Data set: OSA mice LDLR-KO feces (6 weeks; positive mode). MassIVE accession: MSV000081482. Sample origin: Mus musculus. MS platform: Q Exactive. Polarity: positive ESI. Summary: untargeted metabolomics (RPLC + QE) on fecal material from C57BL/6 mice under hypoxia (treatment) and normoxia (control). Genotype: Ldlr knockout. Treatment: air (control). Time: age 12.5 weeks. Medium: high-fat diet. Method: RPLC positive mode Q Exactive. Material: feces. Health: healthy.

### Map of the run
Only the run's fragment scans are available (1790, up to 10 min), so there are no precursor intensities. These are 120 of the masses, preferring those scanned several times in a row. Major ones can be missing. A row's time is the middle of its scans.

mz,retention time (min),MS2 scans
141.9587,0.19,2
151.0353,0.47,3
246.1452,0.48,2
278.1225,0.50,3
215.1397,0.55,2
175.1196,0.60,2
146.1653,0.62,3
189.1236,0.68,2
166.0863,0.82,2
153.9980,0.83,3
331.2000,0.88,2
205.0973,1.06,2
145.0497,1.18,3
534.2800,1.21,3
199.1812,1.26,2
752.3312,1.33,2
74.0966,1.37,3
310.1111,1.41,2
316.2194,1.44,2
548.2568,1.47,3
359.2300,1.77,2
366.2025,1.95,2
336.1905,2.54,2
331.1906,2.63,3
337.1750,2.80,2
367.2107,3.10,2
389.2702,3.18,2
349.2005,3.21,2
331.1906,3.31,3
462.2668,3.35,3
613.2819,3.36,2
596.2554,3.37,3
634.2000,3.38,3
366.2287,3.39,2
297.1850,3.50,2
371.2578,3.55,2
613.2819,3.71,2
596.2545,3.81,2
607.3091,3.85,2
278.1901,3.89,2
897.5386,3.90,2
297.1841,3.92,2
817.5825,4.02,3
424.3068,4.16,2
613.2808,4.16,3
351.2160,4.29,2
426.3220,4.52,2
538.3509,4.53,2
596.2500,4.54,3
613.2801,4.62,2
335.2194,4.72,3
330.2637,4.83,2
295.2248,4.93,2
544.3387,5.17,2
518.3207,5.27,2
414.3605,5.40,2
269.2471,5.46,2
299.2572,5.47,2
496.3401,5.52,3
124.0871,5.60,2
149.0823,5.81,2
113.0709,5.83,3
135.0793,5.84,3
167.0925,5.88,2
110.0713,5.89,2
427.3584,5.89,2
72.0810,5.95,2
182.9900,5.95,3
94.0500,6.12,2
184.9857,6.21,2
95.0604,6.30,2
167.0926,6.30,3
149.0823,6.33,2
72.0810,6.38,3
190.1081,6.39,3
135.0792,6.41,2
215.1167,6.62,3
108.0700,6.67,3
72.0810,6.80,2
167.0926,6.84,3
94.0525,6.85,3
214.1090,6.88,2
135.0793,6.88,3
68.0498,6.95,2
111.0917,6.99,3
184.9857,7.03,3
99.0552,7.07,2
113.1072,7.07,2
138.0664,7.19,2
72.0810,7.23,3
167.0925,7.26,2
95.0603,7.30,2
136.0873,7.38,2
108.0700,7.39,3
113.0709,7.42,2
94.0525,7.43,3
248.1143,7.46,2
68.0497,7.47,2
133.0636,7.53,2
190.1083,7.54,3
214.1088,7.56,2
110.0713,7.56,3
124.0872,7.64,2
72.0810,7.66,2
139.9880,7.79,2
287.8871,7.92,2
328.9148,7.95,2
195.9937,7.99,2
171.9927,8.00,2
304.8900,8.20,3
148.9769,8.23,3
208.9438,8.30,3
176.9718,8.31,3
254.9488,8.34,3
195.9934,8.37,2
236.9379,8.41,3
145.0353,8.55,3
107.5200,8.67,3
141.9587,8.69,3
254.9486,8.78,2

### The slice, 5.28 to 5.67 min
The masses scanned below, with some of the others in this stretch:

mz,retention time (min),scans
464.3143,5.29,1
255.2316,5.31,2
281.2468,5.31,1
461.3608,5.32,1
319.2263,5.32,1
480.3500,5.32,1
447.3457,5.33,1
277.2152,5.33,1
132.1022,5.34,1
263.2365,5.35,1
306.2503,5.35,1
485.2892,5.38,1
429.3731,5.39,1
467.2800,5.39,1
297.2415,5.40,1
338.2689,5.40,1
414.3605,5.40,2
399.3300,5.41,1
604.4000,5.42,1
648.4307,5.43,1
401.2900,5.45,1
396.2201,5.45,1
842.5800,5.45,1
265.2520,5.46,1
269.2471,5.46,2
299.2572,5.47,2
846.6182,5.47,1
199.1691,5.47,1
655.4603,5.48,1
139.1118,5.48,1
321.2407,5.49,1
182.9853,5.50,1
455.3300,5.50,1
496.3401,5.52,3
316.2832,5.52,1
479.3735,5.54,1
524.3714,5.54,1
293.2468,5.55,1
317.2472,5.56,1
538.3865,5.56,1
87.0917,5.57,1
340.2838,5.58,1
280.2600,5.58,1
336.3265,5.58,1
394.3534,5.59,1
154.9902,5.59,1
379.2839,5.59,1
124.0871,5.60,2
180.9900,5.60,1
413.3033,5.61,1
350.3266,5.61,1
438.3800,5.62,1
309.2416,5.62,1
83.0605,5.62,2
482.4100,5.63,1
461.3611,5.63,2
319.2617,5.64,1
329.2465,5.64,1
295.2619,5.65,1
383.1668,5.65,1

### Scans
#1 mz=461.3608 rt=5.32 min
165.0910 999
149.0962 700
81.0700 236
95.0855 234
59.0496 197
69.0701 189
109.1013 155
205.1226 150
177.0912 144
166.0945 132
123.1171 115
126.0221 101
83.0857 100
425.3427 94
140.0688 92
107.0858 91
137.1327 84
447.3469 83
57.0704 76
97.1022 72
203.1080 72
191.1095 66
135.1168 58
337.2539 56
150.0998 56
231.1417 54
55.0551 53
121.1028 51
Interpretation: C29H49O4+; most likely C29H48O4 as [M+H]+. No structure assigned. Estimated probability 0.89. Class: Prenol lipids.
Peaks:
  55.0551: C4H7+
  57.0704: C4H9+
  59.0496: C3H7O+
  69.0701: C5H9+
  81.0700: C6H9+
  83.0857: C6H11+
  95.0855: C7H11+
  97.1022: C7H13+
  107.0858: C8H11+
  109.1013: C8H13+
  123.1171: C9H15+
  135.1168: C10H15+
  137.1327: C10H17+
  149.0962: C10H13O+
  165.0910: C10H13O2+
  177.0912: C11H13O2+
  203.1080: C13H15O2+
  205.1226: C13H17O2+
  425.3427: C29H45O2+ (loss of 2 H2O)
  447.3469: C28H47O4+ (loss of CH2)
Ranked candidates for C29H48O4 [M+H]+:
  13'-carboxy-alpha-tocopherol, Cc1c(C)c2c(c(C)c1O)CCC(C)(CCCC(C)CCCC(C)CCCC(C)C(=O)O)O2, p=25%
  CC(=CCCC(C)(O)CCc1c(C)c(O)c(C)c(C)c1O)CCC=C(C)CCCC(C)(C)O, p=4%
  not listed, p=71%

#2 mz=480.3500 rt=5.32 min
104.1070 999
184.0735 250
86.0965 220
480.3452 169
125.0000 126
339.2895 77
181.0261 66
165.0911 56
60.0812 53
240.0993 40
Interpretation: Fragments with one fitting formula: 104.1070 C5H14NO+, 86.0965 C5H12N+, 60.0812 C3H10N+.

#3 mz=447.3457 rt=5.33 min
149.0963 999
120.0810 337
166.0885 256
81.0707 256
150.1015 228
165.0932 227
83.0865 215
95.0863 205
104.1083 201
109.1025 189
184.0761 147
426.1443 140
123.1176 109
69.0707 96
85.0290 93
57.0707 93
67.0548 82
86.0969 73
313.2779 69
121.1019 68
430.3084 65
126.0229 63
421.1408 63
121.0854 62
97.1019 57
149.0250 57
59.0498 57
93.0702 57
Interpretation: Fragments with one fitting formula: 123.1176 C9H15+, 121.1019 C9H13+, 120.0810 C8H10N+, 97.1019 C7H13+, 95.0863 C7H11+, 93.0702 C7H9+, 86.0969 C5H12N+, 85.0290 C4H5O2+, 83.0865 C6H11+, 81.0707 C6H9+, 69.0707 C5H9+, 67.0548 C5H7+, 59.0498 C3H7O+, 57.0707 C4H9+.

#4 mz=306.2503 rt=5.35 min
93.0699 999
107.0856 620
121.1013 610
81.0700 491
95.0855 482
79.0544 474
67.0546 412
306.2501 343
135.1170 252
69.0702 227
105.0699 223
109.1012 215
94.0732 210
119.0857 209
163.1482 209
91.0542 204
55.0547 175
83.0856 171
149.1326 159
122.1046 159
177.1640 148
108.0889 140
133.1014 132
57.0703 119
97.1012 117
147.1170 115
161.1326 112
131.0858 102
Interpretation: Fragments with one fitting formula: 109.1012 C8H13+, 105.0699 C8H9+, 97.1012 C7H13+, 95.0855 C7H11+, 93.0699 C7H9+, 91.0542 C7H7+, 83.0856 C6H11+, 81.0700 C6H9+, 79.0544 C6H7+, 69.0702 C5H9+, 67.0546 C5H7+, 57.0703 C4H9+, 55.0547 C4H7+.

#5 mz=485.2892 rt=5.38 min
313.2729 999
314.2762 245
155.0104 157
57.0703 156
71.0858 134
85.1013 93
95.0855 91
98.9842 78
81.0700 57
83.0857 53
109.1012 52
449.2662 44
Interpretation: Tentative: LPG 16:0 (C22H45O9P, [M+H]+). Compound class: lysophosphatidylglycerol.
Peaks:
  109.1012: C8H13+
  155.0104: C3H8O5P+
  313.2729: C19H37O3+
  449.2662: C22H42O7P+ (loss of 2 H2O)

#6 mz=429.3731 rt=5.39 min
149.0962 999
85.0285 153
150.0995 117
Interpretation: C29H49O2+; most likely C29H48O2 as [M+H]+. No structure assigned. Estimated probability 0.71. Class: Prenol lipids.
Peaks:
  85.0285: C4H5O2+
  149.0962: C10H13O+
Ranked candidates for C29H48O2 [M+H]+:
  CC(=CCCC(C)CCCC1(C)CCc2c(C)c(O)c(C)c(C)c2O1)CCCC(C)C, p=10%
  Cc1cc(C)c2c(c1C)OC(C)(CCCC(C)CCCC(C)CCCC1(C)CO1)CC2 (in silico), p=3%
  not listed, p=87%

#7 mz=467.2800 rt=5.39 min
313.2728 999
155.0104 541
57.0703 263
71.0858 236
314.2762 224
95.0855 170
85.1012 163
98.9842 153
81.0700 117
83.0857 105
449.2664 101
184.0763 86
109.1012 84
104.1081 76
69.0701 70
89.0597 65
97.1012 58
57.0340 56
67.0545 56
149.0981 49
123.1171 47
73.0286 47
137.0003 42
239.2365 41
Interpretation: Elutes with scan 5, and the two masses fit one molecule, C22H45O9P, as [M+H]+ there and [M+H-H2O]+ here. The ion is then C22H44O8P+.
Peaks:
  57.0340: C3H5O+
  57.0703: C4H9+
  67.0545: C5H7+
  69.0701: C5H9+
  71.0858: C5H11+
  73.0286: C3H5O2+
  81.0700: C6H9+
  83.0857: C6H11+
  85.1012: C6H13+
  89.0597: C4H9O2+
  95.0855: C7H11+
  97.1012: C7H13+
  98.9842: H4O4P+
  109.1012: C8H13+
  123.1171: C9H15+
  137.0003: C3H6O4P+
  155.0104: C3H8O5P+
  239.2365: C16H31O+
  313.2728: C19H37O3+
  449.2664: C22H42O7P+ (loss of H2O)

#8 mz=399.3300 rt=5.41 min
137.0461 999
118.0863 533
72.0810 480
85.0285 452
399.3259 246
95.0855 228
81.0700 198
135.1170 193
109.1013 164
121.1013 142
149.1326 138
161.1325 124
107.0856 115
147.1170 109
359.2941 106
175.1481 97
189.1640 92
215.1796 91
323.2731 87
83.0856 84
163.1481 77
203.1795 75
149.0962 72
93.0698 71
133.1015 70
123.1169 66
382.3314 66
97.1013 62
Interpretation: Fragments with one fitting formula: 163.1481 C12H19+, 161.1325 C12H17+, 149.1326 C11H17+, 147.1170 C11H15+, 135.1170 C10H15+, 133.1015 C10H13+, 123.1169 C9H15+, 121.1013 C9H13+, 118.0863 C5H12NO2+, 109.1013 C8H13+, 107.0856 C8H11+, 97.1013 C7H13+, 95.0855 C7H11+, 93.0698 C7H9+, 85.0285 C4H5O2+, 83.0856 C6H11+, 81.0700 C6H9+, 72.0810 C4H10N+.

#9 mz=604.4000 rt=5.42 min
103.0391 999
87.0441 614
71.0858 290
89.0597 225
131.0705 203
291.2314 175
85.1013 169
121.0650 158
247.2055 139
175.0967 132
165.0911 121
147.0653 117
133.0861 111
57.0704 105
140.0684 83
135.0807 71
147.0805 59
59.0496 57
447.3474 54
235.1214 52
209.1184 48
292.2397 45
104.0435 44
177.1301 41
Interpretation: [M+NH4]+ of C31H54O10; a weak lead is CCCCCCCCCc1ccc(OCCOCCOCCOCCOCCOCCOCCOCC(=O)O)cc1 or something close to it. Estimated probability 0.52. Class: Phenol ethers.
Peaks:
  57.0704: C4H9+
  59.0496: C3H7O+
  71.0858: C5H11+
  85.1013: C6H13+
  87.0441: C4H7O2+
  89.0597: C4H9O2+
  103.0391: C4H7O3+
  121.0650: C8H9O+
  131.0705: C6H11O3+
  133.0861: C6H13O3+
  135.0807: C9H11O+
  147.0653: C6H11O4+
  147.0805: C10H11O+
  165.0911: C10H13O2+
  175.0967: C8H15O4+
  209.1184: C12H17O3+
  247.2055: C17H27O+
  291.2314: C19H31O2+
  447.3474: C28H47O4+
Ranked candidates for C31H54O10 [M+NH4]+:
  CCCCCCCCCc1ccc(OCCOCCOCCOCCOCCOCCOCCOCC(=O)O)cc1, p=39%
  CCC(C)CCC(CC)c1ccc(OCCOCCOCCOCCOCCOCCOCCOCC(=O)O)cc1, p=5%
  CCCCCCC(C)(C)c1ccc(OCCOCCOCCOCCOCCOCCOCCOCC(=O)O)cc1 (in silico), p=3%
  not listed, p=53%

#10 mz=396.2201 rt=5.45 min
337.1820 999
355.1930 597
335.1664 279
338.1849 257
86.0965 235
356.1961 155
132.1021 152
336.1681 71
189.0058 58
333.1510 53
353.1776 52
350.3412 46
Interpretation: Tentative formulas, best first: C21H34NO4S+ 0.74. Top candidate: [M+H]+ of C21H33NO4S. If C21H34NO4S+: fragments: 355.1930 C19H31O4S+, 353.1776 C19H29O4S+, 337.1820 C19H29O3S+, 335.1664 C19H27O3S+, 333.1510 C19H25O3S+, 132.1021 C6H14NO2+, 86.0965 C5H12N+.

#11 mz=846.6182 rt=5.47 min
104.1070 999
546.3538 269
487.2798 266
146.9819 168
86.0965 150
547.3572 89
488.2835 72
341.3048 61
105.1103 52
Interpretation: Fragments with one fitting formula: 104.1070 C5H14NO+, 86.0965 C5H12N+.

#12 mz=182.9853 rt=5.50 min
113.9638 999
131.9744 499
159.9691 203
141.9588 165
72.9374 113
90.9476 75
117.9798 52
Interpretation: Likely inorganic or metal-containing ion. Estimated probability 0.80.

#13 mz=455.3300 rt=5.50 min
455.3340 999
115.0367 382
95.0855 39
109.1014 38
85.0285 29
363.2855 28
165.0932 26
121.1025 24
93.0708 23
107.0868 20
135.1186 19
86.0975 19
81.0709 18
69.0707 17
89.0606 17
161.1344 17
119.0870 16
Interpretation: Fragments with one fitting formula: 109.1014 C8H13+, 95.0855 C7H11+, 93.0708 C7H9+, 85.0285 C4H5O2+.

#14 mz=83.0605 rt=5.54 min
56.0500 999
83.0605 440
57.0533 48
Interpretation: C4H7N2+; most likely C4H6N2 as [M+H]+. No structure assigned. Estimated probability 0.83.
Peaks:
  56.0500: C3H6N+ (loss of HCN)
  83.0605: C4H7N2+ precursor
Ranked candidates for C4H6N2 [M+H]+:
  Fomepizole, Cc1cn[nH]c1, p=15%
  4-methylimidazole, Cc1cnc[nH]1, p=8%
  1-Methylimidazole, Cn1ccnc1, p=8%
  2-Methylimidazole, Cc1ncc[nH]1, p=4%
  not listed, p=65%

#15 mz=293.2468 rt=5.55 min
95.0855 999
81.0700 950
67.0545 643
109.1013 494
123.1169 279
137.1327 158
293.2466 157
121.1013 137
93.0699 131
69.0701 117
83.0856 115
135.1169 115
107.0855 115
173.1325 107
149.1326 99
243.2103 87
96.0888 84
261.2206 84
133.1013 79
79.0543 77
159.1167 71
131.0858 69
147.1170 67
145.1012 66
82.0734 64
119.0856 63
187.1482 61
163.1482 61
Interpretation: Tentatively the lipid FA 18:3 methyl ester (C19H32O2, [M+H]+). Estimated probability 0.59.
Peaks:
  67.0545: C5H7+
  69.0701: C5H9+
  79.0543: C6H7+
  81.0700: C6H9+
  83.0856: C6H11+
  93.0699: C7H9+
  95.0855: C7H11+
  107.0855: C8H11+
  109.1013: C8H13+
  119.0856: C9H11+
  121.1013: C9H13+
  123.1169: C9H15+
  131.0858: C10H11+
  133.1013: C10H13+
  135.1169: C10H15+
  137.1327: C10H17+
  145.1012: C11H13+
  147.1170: C11H15+
  149.1326: C11H17+
  159.1167: C12H15+
  163.1482: C12H19+
  243.2103: C18H27+
  261.2206: C18H29O+ (loss of CH4O)
  293.2466: C19H33O2+ precursor

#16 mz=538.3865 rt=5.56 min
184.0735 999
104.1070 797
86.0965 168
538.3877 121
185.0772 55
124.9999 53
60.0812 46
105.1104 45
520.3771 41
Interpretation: lysophosphatidylcholine; LPC 19:0; C27H56NO7P; [M+H]+.
Peaks:
  60.0812: C3H10N+
  86.0965: C5H12N+
  104.1070: C5H14NO+
  124.9999: C2H6O4P+
  184.0735: C5H15NO4P+
  520.3771: C27H55NO6P+ (loss of H2O)
  538.3877: C27H57NO7P+ precursor

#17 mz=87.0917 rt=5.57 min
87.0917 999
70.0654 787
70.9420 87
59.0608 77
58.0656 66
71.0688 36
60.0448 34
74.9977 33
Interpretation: [M+H]+ of C4H10N2; best candidate, uncertain: Piperazine, C1CNCCN1. Estimated probability 0.70.
Peaks:
  58.0656: C3H8N+ (loss of CH3N)
  59.0608: C2H7N2+ (loss of C2H4)
  70.0654: C4H8N+ (loss of NH3)
  87.0917: C4H11N2+ precursor
Ranked candidates for C4H10N2 [M+H]+:
  Piperazine, C1CNCCN1, p=70%
  pyrrolidin-3-amine, NC1CCNC1, p=4%
  not listed, p=26%

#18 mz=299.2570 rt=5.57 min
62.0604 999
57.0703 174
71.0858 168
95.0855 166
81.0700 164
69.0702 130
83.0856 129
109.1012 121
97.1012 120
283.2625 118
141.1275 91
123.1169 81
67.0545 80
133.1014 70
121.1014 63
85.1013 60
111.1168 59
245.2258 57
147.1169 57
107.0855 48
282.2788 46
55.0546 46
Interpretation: Composition C18H35O3+; not identified further. Estimated probability 1.00. Class: Fatty Acyls.
Peaks:
  55.0546: C4H7+
  57.0703: C4H9+
  67.0545: C5H7+
  69.0702: C5H9+
  71.0858: C5H11+
  81.0700: C6H9+
  83.0856: C6H11+
  85.1013: C6H13+
  95.0855: C7H11+
  97.1012: C7H13+
  107.0855: C8H11+
  109.1012: C8H13+
  111.1168: C8H15+
  121.1014: C9H13+
  123.1169: C9H15+
  133.1014: C10H13+
  141.1275: C9H17O+
  147.1169: C11H15+
  245.2258: C18H29+ (loss of 3 H2O)
Ranked candidates for C18H34O3 [M+H]+:
  10-Oxooctadecanoic acid, CCCCCCCCC(=O)CCCCCCCCC(=O)O, p=12%
  FA 18:1+1O, CCCCCCCCC1OC1CCCCCCCC(=O)O, p=7%
  not listed, p=81%

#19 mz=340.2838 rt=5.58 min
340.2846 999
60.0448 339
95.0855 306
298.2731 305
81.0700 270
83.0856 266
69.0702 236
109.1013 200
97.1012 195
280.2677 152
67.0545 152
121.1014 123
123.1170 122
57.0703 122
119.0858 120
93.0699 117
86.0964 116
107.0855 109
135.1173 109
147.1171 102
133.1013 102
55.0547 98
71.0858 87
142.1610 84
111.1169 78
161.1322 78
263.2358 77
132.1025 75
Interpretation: Composition C20H38NO3+; not identified further. Estimated probability 1.00.
Peaks:
  55.0547: C4H7+
  57.0703: C4H9+
  60.0448: C2H6NO+
  67.0545: C5H7+
  69.0702: C5H9+
  71.0858: C5H11+
  81.0700: C6H9+
  83.0856: C6H11+
  86.0964: C5H12N+
  93.0699: C7H9+
  95.0855: C7H11+
  97.1012: C7H13+
  107.0855: C8H11+
  109.1013: C8H13+
  111.1169: C8H15+
  119.0858: C9H11+
  121.1014: C9H13+
  123.1170: C9H15+
  132.1025: C6H14NO2+
  133.1013: C10H13+
  135.1173: C10H15+
  147.1171: C11H15+
  161.1322: C12H17+
  263.2358: C18H31O+ (loss of C2H7NO2)
  298.2731: C18H36NO2+ (loss of C2H2O)
  340.2846: C20H38NO3+ precursor

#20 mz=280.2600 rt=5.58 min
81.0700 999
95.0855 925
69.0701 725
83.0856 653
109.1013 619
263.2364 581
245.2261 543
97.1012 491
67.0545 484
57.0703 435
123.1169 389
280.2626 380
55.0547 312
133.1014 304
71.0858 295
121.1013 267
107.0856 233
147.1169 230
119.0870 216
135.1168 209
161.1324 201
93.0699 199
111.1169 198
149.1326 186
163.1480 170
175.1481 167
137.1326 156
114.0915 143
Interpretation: Fragments with one fitting formula: 71.0858 C5H11+, 69.0701 C5H9+, 67.0545 C5H7+, 57.0703 C4H9+, 55.0547 C4H7+.

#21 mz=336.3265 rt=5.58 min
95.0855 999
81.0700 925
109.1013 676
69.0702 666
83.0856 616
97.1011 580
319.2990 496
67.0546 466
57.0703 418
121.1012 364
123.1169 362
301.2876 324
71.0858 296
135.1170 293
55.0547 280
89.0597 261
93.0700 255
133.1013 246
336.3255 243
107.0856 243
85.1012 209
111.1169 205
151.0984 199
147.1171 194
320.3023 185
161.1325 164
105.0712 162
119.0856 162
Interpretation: Tentatively the lipid FA 22:2 amide (C22H41NO, [M+H]+). Estimated probability 0.61.
Peaks:
  55.0547: C4H7+
  57.0703: C4H9+
  67.0546: C5H7+
  69.0702: C5H9+
  71.0858: C5H11+
  81.0700: C6H9+
  83.0856: C6H11+
  85.1012: C6H13+
  93.0700: C7H9+
  95.0855: C7H11+
  97.1011: C7H13+
  107.0856: C8H11+
  109.1013: C8H13+
  111.1169: C8H15+
  119.0856: C9H11+
  121.1012: C9H13+
  123.1169: C9H15+
  133.1013: C10H13+
  135.1170: C10H15+
  147.1171: C11H15+
  161.1325: C12H17+
  301.2876: C22H37+ (loss of H2O + NH3)
  319.2990: C22H39O+ (loss of NH3)
  336.3255: C22H42NO+ precursor

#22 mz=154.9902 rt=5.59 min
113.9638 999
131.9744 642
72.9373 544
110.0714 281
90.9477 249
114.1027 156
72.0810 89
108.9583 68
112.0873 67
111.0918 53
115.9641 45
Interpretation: Probably not a sample metabolite as such: iron adduct ion, FeC4H7N2O+. Estimated probability 0.95.

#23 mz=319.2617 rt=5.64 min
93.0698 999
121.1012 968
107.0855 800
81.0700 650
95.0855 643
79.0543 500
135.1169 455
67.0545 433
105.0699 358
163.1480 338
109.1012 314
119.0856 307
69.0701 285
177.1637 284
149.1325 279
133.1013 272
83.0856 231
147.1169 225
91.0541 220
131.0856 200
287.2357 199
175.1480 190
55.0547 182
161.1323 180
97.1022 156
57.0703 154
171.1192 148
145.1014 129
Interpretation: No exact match. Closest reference: FA 20:3;O ([M+H-H2O]+ 305.2475), shifted by +14.0157 (+CH2). That gives C21H35O2+. Reads as one more CH2 (methylated form or homolog).
Peaks:
  55.0547: C4H7+
  57.0703: C4H9+
  67.0545: C5H7+
  69.0701: C5H9+
  79.0543: C6H7+
  81.0700: C6H9+
  83.0856: C6H11+
  91.0541: C7H7+
  93.0698: C7H9+
  95.0855: C7H11+
  97.1022: C7H13+
  105.0699: C8H9+
  107.0855: C8H11+
  109.1012: C8H13+
  119.0856: C9H11+
  121.1012: C9H13+
  131.0856: C10H11+
  133.1013: C10H13+
  135.1169: C10H15+
  145.1014: C11H13+
  147.1169: C11H15+
  149.1325: C11H17+
  161.1323: C12H17+
  163.1480: C12H19+
  175.1480: C13H19+
  177.1637: C13H21+
  287.2357: C20H31O+ (loss of CH4O)

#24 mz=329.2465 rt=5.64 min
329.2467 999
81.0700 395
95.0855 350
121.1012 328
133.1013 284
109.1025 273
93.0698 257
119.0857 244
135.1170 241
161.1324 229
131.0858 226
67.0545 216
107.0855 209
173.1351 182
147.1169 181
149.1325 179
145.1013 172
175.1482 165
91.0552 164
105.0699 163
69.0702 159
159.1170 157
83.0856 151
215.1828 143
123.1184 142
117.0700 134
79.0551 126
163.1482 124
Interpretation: Composition C22H33O2+; not identified further. Estimated probability 1.00. Class: Fatty Acyls.
Peaks:
  67.0545: C5H7+
  69.0702: C5H9+
  79.0551: C6H7+
  81.0700: C6H9+
  83.0856: C6H11+
  91.0552: C7H7+
  93.0698: C7H9+
  95.0855: C7H11+
  105.0699: C8H9+
  107.0855: C8H11+
  117.0700: C9H9+
  119.0857: C9H11+
  121.1012: C9H13+
  131.0858: C10H11+
  133.1013: C10H13+
  135.1170: C10H15+
  145.1013: C11H13+
  147.1169: C11H15+
  149.1325: C11H17+
  159.1170: C12H15+
  161.1324: C12H17+
  163.1482: C12H19+
  175.1482: C13H19+
  329.2467: C22H33O2+ precursor

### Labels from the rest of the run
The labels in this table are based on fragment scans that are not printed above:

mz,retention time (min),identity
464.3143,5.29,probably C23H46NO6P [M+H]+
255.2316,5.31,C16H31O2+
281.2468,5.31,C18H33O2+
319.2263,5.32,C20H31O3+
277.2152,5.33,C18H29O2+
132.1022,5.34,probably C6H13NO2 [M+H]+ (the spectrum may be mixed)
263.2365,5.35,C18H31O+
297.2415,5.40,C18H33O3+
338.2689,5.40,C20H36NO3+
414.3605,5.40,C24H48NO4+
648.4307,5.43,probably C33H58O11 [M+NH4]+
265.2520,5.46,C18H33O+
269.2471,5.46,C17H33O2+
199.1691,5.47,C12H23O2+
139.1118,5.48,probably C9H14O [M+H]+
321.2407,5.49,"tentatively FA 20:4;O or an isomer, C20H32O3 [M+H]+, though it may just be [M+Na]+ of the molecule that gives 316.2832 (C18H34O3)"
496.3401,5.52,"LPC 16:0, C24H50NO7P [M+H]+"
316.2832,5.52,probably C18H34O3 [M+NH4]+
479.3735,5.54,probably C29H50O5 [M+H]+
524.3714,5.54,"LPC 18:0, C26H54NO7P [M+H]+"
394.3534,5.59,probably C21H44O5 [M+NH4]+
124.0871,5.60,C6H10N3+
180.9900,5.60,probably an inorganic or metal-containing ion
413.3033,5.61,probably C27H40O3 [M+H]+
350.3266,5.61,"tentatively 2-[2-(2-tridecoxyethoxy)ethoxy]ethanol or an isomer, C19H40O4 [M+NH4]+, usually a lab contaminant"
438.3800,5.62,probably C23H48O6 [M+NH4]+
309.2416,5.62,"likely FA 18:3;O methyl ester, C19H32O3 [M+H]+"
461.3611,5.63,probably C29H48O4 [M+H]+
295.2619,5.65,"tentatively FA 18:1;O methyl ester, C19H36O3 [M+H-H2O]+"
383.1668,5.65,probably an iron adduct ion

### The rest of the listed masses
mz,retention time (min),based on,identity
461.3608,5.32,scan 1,probably C29H48O4 [M+H]+
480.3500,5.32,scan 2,no label
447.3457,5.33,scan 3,no label
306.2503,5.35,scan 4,no label
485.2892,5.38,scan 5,"tentatively LPG 16:0 or an isomer, C22H45O9P [M+H]+"
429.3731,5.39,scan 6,probably C29H48O2 [M+H]+
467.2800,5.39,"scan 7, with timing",probably [M+H-H2O]+ of the molecule that gives 485.2892 (tentatively LPG 16:0 or an isomer)
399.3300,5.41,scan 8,no label
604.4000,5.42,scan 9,"tentatively CCCCCCCCCc1ccc(OCCOCCOCCOCCOCCOCCOCCOCC(=O)O)cc1 or an isomer, C31H54O10 [M+NH4]+, usually a lab contaminant"
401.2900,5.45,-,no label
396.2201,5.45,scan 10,no label
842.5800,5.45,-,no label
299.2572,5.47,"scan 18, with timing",probably [M+H]+ of the molecule that gives 316.2832 (C18H34O3)
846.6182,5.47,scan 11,no label
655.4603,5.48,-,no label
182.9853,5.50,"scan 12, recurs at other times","probably an inorganic or metal-containing ion (perhaps background, or a peak's tail)"
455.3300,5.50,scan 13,no label
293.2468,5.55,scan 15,"tentatively FA 18:3 methyl ester, C19H32O2 [M+H]+"
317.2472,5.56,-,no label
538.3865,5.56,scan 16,"LPC 19:0, C27H56NO7P [M+H]+"
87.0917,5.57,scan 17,"tentatively Piperazine, C4H10N2 [M+H]+"
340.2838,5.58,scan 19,C20H38NO3+
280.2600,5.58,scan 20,no label
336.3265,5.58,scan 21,"tentatively FA 22:2 amide, C22H41NO [M+H]+, usually a lab contaminant"
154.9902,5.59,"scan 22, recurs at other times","probably an iron adduct ion (perhaps background, or a peak's tail)"
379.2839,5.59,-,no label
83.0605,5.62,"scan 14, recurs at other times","probably C4H6N2 [M+H]+ (perhaps background, or a peak's tail)"
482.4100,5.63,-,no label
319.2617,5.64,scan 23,C21H35O2+
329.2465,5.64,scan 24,C22H33O2+

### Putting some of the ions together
- At 5.38 min, 2 masses probably come from one molecule, tentatively LPG 16:0 or an isomer (C22H45O9P): 485.2892 [M+H]+ and 467.2800 [M+H-H2O]+.
- At 5.52 min, 2 masses probably come from one molecule, C18H34O3: 316.2832 [M+NH4]+ and 299.2572 [M+H]+.